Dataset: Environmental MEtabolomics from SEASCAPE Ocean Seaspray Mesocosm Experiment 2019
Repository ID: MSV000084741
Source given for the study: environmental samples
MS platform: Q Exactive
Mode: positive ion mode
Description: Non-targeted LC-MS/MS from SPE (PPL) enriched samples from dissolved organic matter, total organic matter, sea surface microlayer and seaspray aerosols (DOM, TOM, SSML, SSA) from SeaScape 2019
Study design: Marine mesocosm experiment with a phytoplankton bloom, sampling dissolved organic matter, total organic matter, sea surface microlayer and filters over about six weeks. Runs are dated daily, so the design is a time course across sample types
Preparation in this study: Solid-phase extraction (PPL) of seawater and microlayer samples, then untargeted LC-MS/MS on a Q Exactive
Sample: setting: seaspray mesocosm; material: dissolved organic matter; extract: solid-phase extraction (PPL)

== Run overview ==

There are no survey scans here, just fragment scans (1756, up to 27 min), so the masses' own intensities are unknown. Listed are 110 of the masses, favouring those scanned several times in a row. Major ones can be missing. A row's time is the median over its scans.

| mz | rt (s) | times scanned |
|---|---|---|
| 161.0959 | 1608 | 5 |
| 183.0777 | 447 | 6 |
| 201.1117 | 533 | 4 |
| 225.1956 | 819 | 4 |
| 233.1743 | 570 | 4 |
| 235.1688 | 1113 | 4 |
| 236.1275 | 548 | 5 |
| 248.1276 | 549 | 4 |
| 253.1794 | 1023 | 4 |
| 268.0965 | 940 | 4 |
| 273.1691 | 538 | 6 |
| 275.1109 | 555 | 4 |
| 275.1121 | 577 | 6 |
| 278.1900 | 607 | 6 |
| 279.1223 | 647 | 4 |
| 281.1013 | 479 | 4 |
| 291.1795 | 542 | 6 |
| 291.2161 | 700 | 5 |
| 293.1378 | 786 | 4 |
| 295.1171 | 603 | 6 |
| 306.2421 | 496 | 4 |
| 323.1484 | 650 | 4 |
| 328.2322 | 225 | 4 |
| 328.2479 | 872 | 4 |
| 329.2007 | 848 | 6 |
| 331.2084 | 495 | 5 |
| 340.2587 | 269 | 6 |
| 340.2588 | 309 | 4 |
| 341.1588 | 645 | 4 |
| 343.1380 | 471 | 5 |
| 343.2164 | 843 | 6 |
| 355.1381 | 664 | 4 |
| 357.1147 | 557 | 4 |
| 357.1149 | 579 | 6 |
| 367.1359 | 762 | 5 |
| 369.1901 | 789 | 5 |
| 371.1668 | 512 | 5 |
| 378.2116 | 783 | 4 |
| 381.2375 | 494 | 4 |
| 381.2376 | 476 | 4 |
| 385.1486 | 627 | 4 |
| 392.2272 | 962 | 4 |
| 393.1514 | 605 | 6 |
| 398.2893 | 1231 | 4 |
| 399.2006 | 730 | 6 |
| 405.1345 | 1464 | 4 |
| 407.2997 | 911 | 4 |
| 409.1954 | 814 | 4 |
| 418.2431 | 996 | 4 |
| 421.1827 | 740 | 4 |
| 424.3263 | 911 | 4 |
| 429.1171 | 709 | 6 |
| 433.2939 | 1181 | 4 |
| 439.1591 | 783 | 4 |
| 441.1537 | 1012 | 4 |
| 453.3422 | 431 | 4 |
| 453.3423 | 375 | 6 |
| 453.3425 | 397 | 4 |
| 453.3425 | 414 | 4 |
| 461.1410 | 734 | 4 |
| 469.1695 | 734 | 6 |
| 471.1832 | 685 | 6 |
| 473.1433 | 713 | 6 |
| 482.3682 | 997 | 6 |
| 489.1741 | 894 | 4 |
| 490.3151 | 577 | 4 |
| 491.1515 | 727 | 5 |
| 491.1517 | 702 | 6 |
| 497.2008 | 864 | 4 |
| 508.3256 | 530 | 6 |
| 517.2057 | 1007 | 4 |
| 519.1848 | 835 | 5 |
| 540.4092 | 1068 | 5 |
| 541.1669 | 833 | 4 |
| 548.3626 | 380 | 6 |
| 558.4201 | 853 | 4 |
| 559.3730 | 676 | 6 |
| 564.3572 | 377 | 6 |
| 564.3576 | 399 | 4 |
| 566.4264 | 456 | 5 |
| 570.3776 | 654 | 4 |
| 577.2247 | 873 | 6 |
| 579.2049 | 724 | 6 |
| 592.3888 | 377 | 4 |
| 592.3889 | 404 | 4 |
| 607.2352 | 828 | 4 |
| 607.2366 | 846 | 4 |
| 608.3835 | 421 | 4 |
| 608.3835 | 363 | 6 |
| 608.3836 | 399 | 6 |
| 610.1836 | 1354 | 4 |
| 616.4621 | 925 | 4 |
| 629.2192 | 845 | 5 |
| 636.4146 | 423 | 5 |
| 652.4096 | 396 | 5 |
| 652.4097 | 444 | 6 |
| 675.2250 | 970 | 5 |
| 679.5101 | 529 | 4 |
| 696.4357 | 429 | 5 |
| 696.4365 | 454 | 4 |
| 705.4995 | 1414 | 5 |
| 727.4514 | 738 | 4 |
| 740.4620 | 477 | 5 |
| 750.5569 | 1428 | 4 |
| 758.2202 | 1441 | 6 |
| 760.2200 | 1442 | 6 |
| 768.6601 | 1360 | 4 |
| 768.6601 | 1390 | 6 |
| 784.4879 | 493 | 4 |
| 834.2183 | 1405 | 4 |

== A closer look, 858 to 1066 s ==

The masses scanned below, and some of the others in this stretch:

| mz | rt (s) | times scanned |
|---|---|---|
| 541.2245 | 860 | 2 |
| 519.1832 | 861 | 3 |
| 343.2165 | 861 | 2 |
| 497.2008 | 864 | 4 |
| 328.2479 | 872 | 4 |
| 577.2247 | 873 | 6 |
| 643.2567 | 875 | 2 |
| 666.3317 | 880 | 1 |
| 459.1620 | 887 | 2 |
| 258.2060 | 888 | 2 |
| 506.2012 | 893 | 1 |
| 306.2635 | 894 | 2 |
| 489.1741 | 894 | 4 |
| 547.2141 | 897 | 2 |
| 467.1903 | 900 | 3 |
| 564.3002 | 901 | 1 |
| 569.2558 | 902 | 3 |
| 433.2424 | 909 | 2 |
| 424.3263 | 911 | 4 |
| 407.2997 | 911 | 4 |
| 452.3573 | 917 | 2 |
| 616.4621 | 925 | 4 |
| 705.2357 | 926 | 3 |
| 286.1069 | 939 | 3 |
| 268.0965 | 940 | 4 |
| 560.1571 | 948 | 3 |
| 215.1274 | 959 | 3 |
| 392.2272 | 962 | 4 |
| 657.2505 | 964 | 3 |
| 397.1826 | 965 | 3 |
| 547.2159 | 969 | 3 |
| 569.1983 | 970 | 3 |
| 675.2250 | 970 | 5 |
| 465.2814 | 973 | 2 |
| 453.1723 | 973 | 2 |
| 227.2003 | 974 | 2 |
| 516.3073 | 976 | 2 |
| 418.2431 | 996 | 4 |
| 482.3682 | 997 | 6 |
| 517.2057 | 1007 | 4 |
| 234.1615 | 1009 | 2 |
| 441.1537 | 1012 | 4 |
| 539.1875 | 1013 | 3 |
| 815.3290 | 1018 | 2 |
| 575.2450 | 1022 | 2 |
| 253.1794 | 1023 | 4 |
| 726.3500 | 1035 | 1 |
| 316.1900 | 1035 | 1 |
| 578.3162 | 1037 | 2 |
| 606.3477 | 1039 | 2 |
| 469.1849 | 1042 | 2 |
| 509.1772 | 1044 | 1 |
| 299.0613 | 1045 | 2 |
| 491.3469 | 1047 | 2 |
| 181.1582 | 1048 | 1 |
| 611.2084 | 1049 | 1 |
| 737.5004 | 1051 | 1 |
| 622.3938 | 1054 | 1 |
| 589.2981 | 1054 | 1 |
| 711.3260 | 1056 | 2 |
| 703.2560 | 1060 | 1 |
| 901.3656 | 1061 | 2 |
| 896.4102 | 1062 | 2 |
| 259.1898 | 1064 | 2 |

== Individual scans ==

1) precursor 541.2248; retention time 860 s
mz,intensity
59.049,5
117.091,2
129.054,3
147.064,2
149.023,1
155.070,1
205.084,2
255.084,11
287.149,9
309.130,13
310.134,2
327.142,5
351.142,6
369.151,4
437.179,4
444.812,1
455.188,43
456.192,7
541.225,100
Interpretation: C24H38NaO12+; most likely C24H38O12 as [M+Na]+. No structure assigned. Likely class: Carboxylic acids and derivatives.
Peaks:
59.049: C3H7O+
117.091: C6H13O2+
129.054: C6H9O3+
147.064: C6H11O4+
205.084: C10H14NaO3+
255.084: C10H16NaO6+
287.149: C14H23O6+
309.130: C14H22NaO6+
327.142: C14H24NaO7+
369.151: C16H26NaO8+
437.179: C22H29O9+
455.188: C20H32NaO10+ (loss of C4H6O2)
541.225: C24H38NaO12+ (precursor)

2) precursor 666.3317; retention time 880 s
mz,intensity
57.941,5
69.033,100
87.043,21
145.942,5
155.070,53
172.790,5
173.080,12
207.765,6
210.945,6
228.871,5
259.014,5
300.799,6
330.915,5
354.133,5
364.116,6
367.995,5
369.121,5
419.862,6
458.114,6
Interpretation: C30H52NO15+; most likely C30H48O15 as [M+NH4]+. No structure assigned.
Peaks:
69.033: C4H5O+
87.043: C4H7O2+
155.070: C8H11O3+
173.080: C8H13O4+
354.133: C20H20NO5+
364.116: C21H18NO5+
Ranked candidates for C30H48O15 [M+NH4]+:
CCOC(=O)CC(C)OC(=O)CC(C)OC(=O)CC(C)OC(=O)CC(C)OC(=O)CC(C)OC(=O)CC(C)OC(=O)CC(C)O (in silico) 17%
none of these 83%

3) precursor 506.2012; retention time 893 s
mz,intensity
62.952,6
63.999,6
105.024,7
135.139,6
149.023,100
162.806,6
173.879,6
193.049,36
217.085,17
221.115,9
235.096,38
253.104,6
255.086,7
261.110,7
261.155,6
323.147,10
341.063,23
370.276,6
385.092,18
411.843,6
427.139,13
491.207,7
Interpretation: C25H32NO10+; most likely C25H28O10 as [M+NH4]+. No structure assigned.
Peaks:
149.023: C8H5O3+
193.049: C10H9O4+
217.085: C13H13O3+
235.096: C13H15O4+
255.086: C12H15O6+
323.147: C17H23O6+

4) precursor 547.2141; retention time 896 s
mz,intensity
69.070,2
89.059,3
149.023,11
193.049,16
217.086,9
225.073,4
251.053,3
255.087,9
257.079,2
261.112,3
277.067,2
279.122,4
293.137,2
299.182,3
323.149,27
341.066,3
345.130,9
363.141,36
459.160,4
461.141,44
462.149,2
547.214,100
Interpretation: C26H36NaO11+; most likely C26H36O11 as [M+Na]+. No structure assigned.
Peaks:
69.070: C5H9+
89.059: C4H9O2+
149.023: C8H5O3+
193.049: C10H9O4+
217.086: C13H13O3+
225.073: C9H14NaO5+
251.053: C12H11O6+
255.087: C12H15O6+
261.112: C15H17O4+
277.067: C12H14NaO6+
279.122: C15H19O5+
299.182: C14H28NaO5+
345.130: C17H22NaO6+
363.141: C17H24NaO7+
459.160: C22H28NaO9+ (loss of C4H8O2)
461.141: C21H26NaO10+ (loss of C5H10O)
547.214: C26H36NaO11+ (precursor)

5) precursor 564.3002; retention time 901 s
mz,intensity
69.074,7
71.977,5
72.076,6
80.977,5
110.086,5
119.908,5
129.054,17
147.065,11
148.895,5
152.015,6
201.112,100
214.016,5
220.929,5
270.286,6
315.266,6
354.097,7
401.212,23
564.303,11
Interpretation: C26H46NO12+; most likely C26H42O12 as [M+NH4]+. No structure assigned. Likely class: Carboxylic acids and derivatives. This scan alone may not settle the call.
Peaks:
129.054: C6H9O3+
147.065: C6H11O4+
201.112: C10H17O4+
564.303: C26H46NO12+ (precursor)
Ranked candidates for C26H42O12 [M+NH4]+:
O=C(O)CCCCC(=O)OCCCCOC(=O)CCCCC(=O)OCCCCOC(=O)CCCCC(=O)O (in silico) 16%
none of these 84%

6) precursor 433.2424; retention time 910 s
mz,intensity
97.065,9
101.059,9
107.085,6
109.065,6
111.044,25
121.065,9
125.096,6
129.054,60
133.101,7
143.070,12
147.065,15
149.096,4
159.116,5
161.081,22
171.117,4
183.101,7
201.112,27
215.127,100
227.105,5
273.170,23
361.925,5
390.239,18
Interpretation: Composition C21H37O9+; not identified further.
Peaks:
97.065: C6H9O+
101.059: C5H9O2+
107.085: C8H11+
109.065: C7H9O+
111.044: C6H7O2+
121.065: C8H9O+
125.096: C8H13O+
129.054: C6H9O3+
133.101: C10H13+
143.070: C7H11O3+
147.065: C6H11O4+
149.096: C10H13O+
159.116: C12H15+
161.081: C7H13O4+
171.117: C13H15+
183.101: C10H15O3+
201.112: C10H17O4+
215.127: C11H19O4+
227.105: C15H15O2+

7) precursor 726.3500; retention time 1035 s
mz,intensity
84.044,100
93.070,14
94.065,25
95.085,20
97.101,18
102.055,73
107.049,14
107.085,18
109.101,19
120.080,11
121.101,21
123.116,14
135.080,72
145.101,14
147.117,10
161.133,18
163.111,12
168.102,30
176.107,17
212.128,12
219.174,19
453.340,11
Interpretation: Tentative formulas, best first: C36H56NO12S+ 0.13. By mass alone: 168.102 C9H14NO2+, 163.111 C11H15O+, 161.133 C12H17+, 147.117 C11H15+, 135.080 C9H11O+, 123.116 C9H15+, 121.101 C9H13+, 120.080 C8H10N+, 109.101 C8H13+, 107.085 C8H11+, 107.049 C7H7O+, 102.055 C4H8NO2+, 97.101 C7H13+, 95.085 C7H11+, 94.065 C6H8N+, 93.070 C7H9+, 84.044 C4H6NO+. Commonly read as 84.044 (glutamate or glutamine fragment), though other structures fit.

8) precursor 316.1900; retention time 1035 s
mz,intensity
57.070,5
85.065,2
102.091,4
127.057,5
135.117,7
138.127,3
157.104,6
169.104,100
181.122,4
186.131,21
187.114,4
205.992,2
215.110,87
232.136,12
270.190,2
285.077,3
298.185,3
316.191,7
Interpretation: By mass alone: 135.117 C10H15+, 57.070 C4H9+.

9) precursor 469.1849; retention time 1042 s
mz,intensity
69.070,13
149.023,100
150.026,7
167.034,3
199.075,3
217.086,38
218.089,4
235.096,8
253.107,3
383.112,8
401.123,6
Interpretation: Ion formula probably C26H29O8+.
Peaks:
69.070: C5H9+
149.023: C8H5O3+
217.086: C13H13O3+
235.096: C13H15O4+
383.112: C21H19O7+ (loss of C5H10O)
401.123: C21H21O8+ (loss of C5H8)

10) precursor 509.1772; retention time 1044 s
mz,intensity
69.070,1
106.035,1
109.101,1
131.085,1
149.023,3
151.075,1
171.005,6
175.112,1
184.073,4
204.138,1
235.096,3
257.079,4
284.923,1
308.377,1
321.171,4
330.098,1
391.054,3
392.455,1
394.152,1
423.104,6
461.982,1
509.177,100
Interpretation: By mass alone: 151.075 C9H11O2+, 131.085 C10H11+, 109.101 C8H13+, 69.070 C5H9+.

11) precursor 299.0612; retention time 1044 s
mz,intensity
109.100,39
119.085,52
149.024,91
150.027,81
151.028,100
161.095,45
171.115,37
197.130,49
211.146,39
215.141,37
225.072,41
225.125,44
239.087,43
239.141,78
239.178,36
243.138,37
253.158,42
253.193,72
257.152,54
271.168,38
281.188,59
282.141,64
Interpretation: Not annotated.

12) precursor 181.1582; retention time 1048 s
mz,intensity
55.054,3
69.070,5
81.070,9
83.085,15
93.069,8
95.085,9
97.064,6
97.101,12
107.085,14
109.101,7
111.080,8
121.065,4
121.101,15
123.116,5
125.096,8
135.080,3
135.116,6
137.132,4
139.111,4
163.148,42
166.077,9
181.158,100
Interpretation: Composition C12H21O+; not identified further.
Peaks:
55.054: C4H7+
69.070: C5H9+
81.070: C6H9+
83.085: C6H11+ (loss of C6H10O)
93.069: C7H9+ (loss of C5H12O)
95.085: C7H11+ (loss of C5H10O)
97.064: C6H9O+ (loss of C6H12)
97.101: C7H13+ (loss of C5H8O)
107.085: C8H11+ (loss of C4H10O)
109.101: C8H13+ (loss of C4H8O)
111.080: C7H11O+ (loss of C5H10)
121.101: C9H13+ (loss of C3H8O)
123.116: C9H15+ (loss of C3H6O)
125.096: C8H13O+ (loss of C4H8)
135.116: C10H15+ (loss of C2H6O)
137.132: C10H17+ (loss of C2H4O)
139.111: C9H15O+ (loss of C3H6)
163.148: C12H19+ (loss of H2O)
181.158: C12H21O+ (precursor)

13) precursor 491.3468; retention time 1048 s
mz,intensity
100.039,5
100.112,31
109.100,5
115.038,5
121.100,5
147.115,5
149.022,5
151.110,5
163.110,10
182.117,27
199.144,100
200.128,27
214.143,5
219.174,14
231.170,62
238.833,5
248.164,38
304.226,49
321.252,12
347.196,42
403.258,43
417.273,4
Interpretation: C28H47N2O5+; most likely C28H46N2O5 as [M+H]+. No structure assigned.
Peaks:
100.039: C4H6NO2+
100.112: C6H14N+
109.100: C8H13+
115.038: C5H7O3+
121.100: C9H13+
149.022: C8H5O3+
182.117: C10H16NO2+
199.144: C10H19N2O2+
200.128: C10H18NO3+
214.143: C11H20NO3+
219.174: C15H23O+
231.170: C11H23N2O3+
248.164: C15H22NO2+
304.226: C19H30NO2+
347.196: C19H27N2O4+
403.258: C23H35N2O4+ (loss of C5H12O)
Ranked candidates for C28H46N2O5 [M+H]+:
COC(=O)CCC(=O)NCCCCCCNC(=O)CCc1cc(C(C)(C)C)c(O)c(C(C)(C)C)c1 (in silico) 13%
none of these 87%

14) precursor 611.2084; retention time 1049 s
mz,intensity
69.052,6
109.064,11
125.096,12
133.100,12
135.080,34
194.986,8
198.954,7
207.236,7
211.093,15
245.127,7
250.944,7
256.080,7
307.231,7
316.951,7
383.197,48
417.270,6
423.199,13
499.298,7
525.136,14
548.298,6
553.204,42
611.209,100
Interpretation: Ion formula probably C30H36NaO12+. This scan alone may not settle the call.
Peaks:
109.064: C7H9O+
125.096: C8H13O+
133.100: C10H13+
135.080: C9H11O+
211.093: C9H16NaO4+
383.197: C25H28NaO2+
423.199: C22H31O8+
611.209: C30H36NaO12+ (precursor)

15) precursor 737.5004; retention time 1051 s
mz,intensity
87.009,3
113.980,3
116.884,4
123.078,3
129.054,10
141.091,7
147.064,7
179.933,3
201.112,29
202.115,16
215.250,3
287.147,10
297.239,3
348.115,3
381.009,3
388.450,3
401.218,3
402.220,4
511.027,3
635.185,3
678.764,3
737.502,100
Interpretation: Likely PPG (12), CC(O)COC(C)COC(C)COC(C)COC(C)COC(C)COC(C)COC(C)COC(C)COC(C)COC(C)COC(C)CO (C36H74O13, [M+Na]+). Another ion of the same compound would help confirm this.
Peaks:
123.078: C6H12NaO+
129.054: C6H9O3+
141.091: C8H13O2+
147.064: C6H11O4+
201.112: C10H17O4+
297.239: C16H34NaO3+
737.502: C36H74NaO13+ (precursor)

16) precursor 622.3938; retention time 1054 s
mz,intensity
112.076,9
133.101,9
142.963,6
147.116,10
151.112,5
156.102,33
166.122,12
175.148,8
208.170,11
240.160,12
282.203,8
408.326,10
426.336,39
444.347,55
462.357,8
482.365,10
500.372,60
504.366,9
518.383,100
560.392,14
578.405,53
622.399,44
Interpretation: Composition C34H56NO9+; not identified further.
Peaks:
112.076: C6H10NO+
133.101: C10H13+
147.116: C11H15+
151.112: C10H15O+
156.102: C8H14NO2+
166.122: C10H16NO+
175.148: C13H19+
208.170: C13H22NO+
240.160: C13H22NO3+
408.326: C28H42NO+
426.336: C28H44NO2+
444.347: C28H46NO3+
462.357: C28H48NO4+
500.372: C31H50NO4+
504.366: C30H50NO5+
518.383: C31H52NO5+
560.392: C33H54NO6+ (loss of CH2O3)
578.405: C33H56NO7+ (loss of CO2)
622.399: C34H56NO9+ (precursor)

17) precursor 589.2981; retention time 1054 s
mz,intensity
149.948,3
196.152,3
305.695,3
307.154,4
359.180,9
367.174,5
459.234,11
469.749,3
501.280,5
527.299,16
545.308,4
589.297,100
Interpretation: C30H46NaO10+; most likely C30H46O10 as [M+Na]+. No structure assigned.

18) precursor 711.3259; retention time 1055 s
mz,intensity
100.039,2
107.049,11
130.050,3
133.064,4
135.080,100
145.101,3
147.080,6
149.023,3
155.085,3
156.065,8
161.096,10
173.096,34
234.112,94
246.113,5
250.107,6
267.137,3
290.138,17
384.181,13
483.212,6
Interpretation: Ion formula probably C41H47N2O9+.
Peaks:
107.049: C7H7O+
133.064: C9H9O+
135.080: C9H11O+
147.080: C10H11O+
156.065: C7H10NO3+
161.096: C11H13O+
173.096: C12H13O+
234.112: C13H16NO3+
246.113: C14H16NO3+
250.107: C13H16NO4+
290.138: C16H20NO4+
384.181: C22H26NO5+
483.212: C26H31N2O7+

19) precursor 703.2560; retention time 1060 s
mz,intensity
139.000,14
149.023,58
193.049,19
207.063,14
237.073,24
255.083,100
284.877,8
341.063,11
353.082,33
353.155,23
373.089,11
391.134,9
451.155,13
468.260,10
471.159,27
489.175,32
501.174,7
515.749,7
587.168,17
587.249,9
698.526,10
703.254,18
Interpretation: C33H44NaO15+; most likely C33H44O15 as [M+Na]+. No structure assigned.
Peaks:
139.000: C4H4NaO4+
149.023: C8H5O3+
193.049: C10H9O4+
207.063: C9H12NaO4+
237.073: C10H14NaO5+
255.083: C10H16NaO6+
341.063: C16H14NaO7+
353.155: C16H26NaO7+
373.089: C17H18NaO8+
451.155: C20H28NaO10+
489.175: C25H29O10+
501.174: C26H29O10+
587.249: C31H39O11+
703.254: C33H44NaO15+ (precursor)

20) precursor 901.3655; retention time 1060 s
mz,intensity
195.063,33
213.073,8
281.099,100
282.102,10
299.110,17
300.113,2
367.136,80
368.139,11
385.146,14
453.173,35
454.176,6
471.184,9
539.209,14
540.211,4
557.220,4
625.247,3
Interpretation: Likely CC(O)CC(=O)OC(C)CC(=O)OC(C)CC(=O)OC(C)CC(=O)OC(C)CC(=O)OC(C)CC(=O)OC(C)CC(=O)OC(C)CC(=O)OC(C)CC(=O)OC(C)CC(=O)O (C40H62O21, [M+Na]+). Likely class: Carboxylic acids and derivatives.
Peaks:
195.063: C8H12NaO4+
213.073: C8H14NaO5+
281.099: C12H18NaO6+
299.110: C12H20NaO7+
367.136: C16H24NaO8+
385.146: C16H26NaO9+
453.173: C20H30NaO10+
Ranked candidates for C40H62O21 [M+Na]+:
CC(O)CC(=O)OC(C)CC(=O)OC(C)CC(=O)OC(C)CC(=O)OC(C)CC(=O)OC(C)CC(=O)OC(C)CC(=O)OC(C)CC(=O)OC(C)CC(=O)OC(C)CC(=O)O 77%
none of these 23%

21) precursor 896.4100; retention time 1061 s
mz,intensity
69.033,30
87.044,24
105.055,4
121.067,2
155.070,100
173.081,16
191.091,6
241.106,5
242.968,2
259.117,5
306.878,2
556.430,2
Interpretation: Elutes with scan 20, and together they fit one molecule, C40H62O21, as [M+Na]+ there and [M+NH4]+ here. Likely CC(O)CC(=O)OC(C)CC(=O)OC(C)CC(=O)OC(C)CC(=O)OC(C)CC(=O)OC(C)CC(=O)OC(C)CC(=O)OC(C)CC(=O)OC(C)CC(=O)OC(C)CC(=O)O (C40H62O21, [M+NH4]+). Likely class: Carboxylic acids and derivatives.
Peaks:
69.033: C4H5O+
87.044: C4H7O2+
105.055: C4H9O3+
155.070: C8H11O3+
173.081: C8H13O4+
191.091: C8H15O5+
241.106: C12H17O5+
259.117: C12H19O6+
Ranked candidates for C40H62O21 [M+NH4]+:
CC(O)CC(=O)OC(C)CC(=O)OC(C)CC(=O)OC(C)CC(=O)OC(C)CC(=O)OC(C)CC(=O)OC(C)CC(=O)OC(C)CC(=O)OC(C)CC(=O)OC(C)CC(=O)O 72%
none of these 28%

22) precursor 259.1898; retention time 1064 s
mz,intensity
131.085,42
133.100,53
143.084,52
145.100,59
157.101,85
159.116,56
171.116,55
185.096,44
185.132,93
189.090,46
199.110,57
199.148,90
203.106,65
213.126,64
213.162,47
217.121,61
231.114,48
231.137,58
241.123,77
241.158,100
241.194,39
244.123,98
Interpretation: Ion formula probably C14H27O4+. This spectrum alone may not be enough to confirm it.

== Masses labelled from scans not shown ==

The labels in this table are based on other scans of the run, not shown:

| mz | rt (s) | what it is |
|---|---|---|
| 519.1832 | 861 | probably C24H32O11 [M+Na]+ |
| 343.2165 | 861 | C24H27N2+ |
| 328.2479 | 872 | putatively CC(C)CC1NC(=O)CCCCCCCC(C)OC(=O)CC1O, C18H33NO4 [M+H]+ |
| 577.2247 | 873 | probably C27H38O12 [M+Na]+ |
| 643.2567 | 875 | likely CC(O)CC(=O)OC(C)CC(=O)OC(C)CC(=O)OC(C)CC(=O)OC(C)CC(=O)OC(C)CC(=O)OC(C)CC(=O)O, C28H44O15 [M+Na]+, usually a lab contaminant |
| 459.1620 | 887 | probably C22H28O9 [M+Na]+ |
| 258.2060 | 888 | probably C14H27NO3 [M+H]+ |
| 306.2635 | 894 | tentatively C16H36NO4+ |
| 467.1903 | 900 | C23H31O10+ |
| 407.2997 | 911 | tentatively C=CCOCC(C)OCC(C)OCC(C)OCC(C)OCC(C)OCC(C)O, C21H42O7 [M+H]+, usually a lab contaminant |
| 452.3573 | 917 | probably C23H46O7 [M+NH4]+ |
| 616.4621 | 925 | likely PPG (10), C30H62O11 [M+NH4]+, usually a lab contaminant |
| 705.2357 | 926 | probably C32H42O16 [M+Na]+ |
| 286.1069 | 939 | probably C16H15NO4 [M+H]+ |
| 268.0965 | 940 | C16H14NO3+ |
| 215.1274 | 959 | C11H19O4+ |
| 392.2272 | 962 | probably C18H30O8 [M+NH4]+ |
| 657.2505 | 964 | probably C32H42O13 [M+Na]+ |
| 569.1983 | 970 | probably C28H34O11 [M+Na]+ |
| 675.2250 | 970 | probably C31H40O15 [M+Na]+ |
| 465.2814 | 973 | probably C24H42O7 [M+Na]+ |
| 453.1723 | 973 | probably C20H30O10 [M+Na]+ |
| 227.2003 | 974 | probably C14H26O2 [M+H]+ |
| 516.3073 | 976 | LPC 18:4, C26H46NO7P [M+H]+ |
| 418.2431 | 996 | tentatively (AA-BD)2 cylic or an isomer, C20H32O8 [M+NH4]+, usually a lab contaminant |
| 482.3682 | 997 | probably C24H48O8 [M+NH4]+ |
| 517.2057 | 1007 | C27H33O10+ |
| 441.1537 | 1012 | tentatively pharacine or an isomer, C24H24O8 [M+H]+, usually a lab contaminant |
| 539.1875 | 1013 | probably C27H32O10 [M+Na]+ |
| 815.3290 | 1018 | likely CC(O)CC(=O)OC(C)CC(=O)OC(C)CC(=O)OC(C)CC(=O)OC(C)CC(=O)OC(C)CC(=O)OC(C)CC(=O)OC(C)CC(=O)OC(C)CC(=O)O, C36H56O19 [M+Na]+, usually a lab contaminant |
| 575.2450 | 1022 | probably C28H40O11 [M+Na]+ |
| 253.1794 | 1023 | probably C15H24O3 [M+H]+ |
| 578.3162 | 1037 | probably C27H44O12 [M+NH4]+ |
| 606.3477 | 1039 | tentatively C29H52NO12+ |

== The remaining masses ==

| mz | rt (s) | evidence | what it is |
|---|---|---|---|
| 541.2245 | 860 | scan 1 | probably C24H38O12 [M+Na]+ |
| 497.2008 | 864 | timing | probably [M+H]+ of the molecule that gives 519.1832 (C24H32O11) |
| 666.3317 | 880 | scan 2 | probably C30H48O15 [M+NH4]+ |
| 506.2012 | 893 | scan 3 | probably C25H28O10 [M+NH4]+ |
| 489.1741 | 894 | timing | probably [M+H]+ of the molecule that gives 506.2012 (C25H28O10) |
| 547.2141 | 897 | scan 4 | probably C26H36O11 [M+Na]+ |
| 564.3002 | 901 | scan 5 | probably C26H42O12 [M+NH4]+ |
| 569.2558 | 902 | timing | probably [M+Na]+ of the molecule that gives 564.3002 (C26H42O12) |
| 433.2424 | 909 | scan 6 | C21H37O9+ |
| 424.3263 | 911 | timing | probably [M+NH4]+ of the molecule that gives 407.2997 (tentatively C=CCOCC(C)OCC(C)OCC(C)OCC(C)OCC(C)OCC(C)O), usually a lab contaminant |
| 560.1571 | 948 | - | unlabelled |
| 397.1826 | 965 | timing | probably [M+Na]+ of the molecule that gives 392.2272 (C18H30O8) |
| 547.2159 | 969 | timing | probably [M+H]+ of the molecule that gives 569.1983 (C28H34O11) |
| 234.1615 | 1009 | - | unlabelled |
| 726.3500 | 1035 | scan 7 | unlabelled |
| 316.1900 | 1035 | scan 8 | unlabelled |
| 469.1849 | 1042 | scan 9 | tentatively C26H29O8+ |
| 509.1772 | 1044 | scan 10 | unlabelled |
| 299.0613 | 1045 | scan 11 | unlabelled |
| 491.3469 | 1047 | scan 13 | probably C28H46N2O5 [M+H]+ |
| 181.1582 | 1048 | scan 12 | C12H21O+ |
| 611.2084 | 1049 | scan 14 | tentatively C30H36NaO12+ |
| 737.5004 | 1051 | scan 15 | likely PPG (12), C36H74O13 [M+Na]+, usually a lab contaminant |
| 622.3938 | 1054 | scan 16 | C34H56NO9+ |
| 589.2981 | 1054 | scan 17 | probably C30H46O10 [M+Na]+ |
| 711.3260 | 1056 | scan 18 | tentatively C41H47N2O9+ |
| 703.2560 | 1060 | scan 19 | probably C33H44O15 [M+Na]+ |
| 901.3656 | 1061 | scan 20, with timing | probably [M+Na]+ of the molecule that gives 896.4102 (C40H62O21) |
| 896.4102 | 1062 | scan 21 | likely CC(O)CC(=O)OC(C)CC(=O)OC(C)CC(=O)OC(C)CC(=O)OC(C)CC(=O)OC(C)CC(=O)OC(C)CC(=O)OC(C)CC(=O)OC(C)CC(=O)OC(C)CC(=O)O, C40H62O21 [M+NH4]+ |
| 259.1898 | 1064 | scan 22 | tentatively C14H27O4+ |

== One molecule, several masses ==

- At 861 s, 2 masses probably come from one molecule, C24H32O11: 519.1832 [M+Na]+ and 497.2008 [M+H]+.
- At 893 s, 2 masses probably come from one molecule, C25H28O10: 506.2012 [M+NH4]+ and 489.1741 [M+H]+.
- At 901 s, 2 masses probably come from one molecule, C26H42O12: 564.3002 [M+NH4]+ and 569.2558 [M+Na]+.
- At 911 s, 2 masses probably come from one molecule, tentatively C=CCOCC(C)OCC(C)OCC(C)OCC(C)OCC(C)OCC(C)O (C21H42O7), usually a lab contaminant: 407.2997 [M+H]+ and 424.3263 [M+NH4]+.
- At 962 s, 2 masses probably come from one molecule, C18H30O8: 392.2272 [M+NH4]+ and 397.1826 [M+Na]+.
- At 970 s, 2 masses probably come from one molecule, C28H34O11: 569.1983 [M+Na]+ and 547.2159 [M+H]+.
- At 1062 s, 2 masses probably come from one molecule, likely CC(O)CC(=O)OC(C)CC(=O)OC(C)CC(=O)OC(C)CC(=O)OC(C)CC(=O)OC(C)CC(=O)OC(C)CC(=O)OC(C)CC(=O)OC(C)CC(=O)OC(C)CC(=O)O (C40H62O21): 896.4102 [M+NH4]+ and 901.3656 [M+Na]+.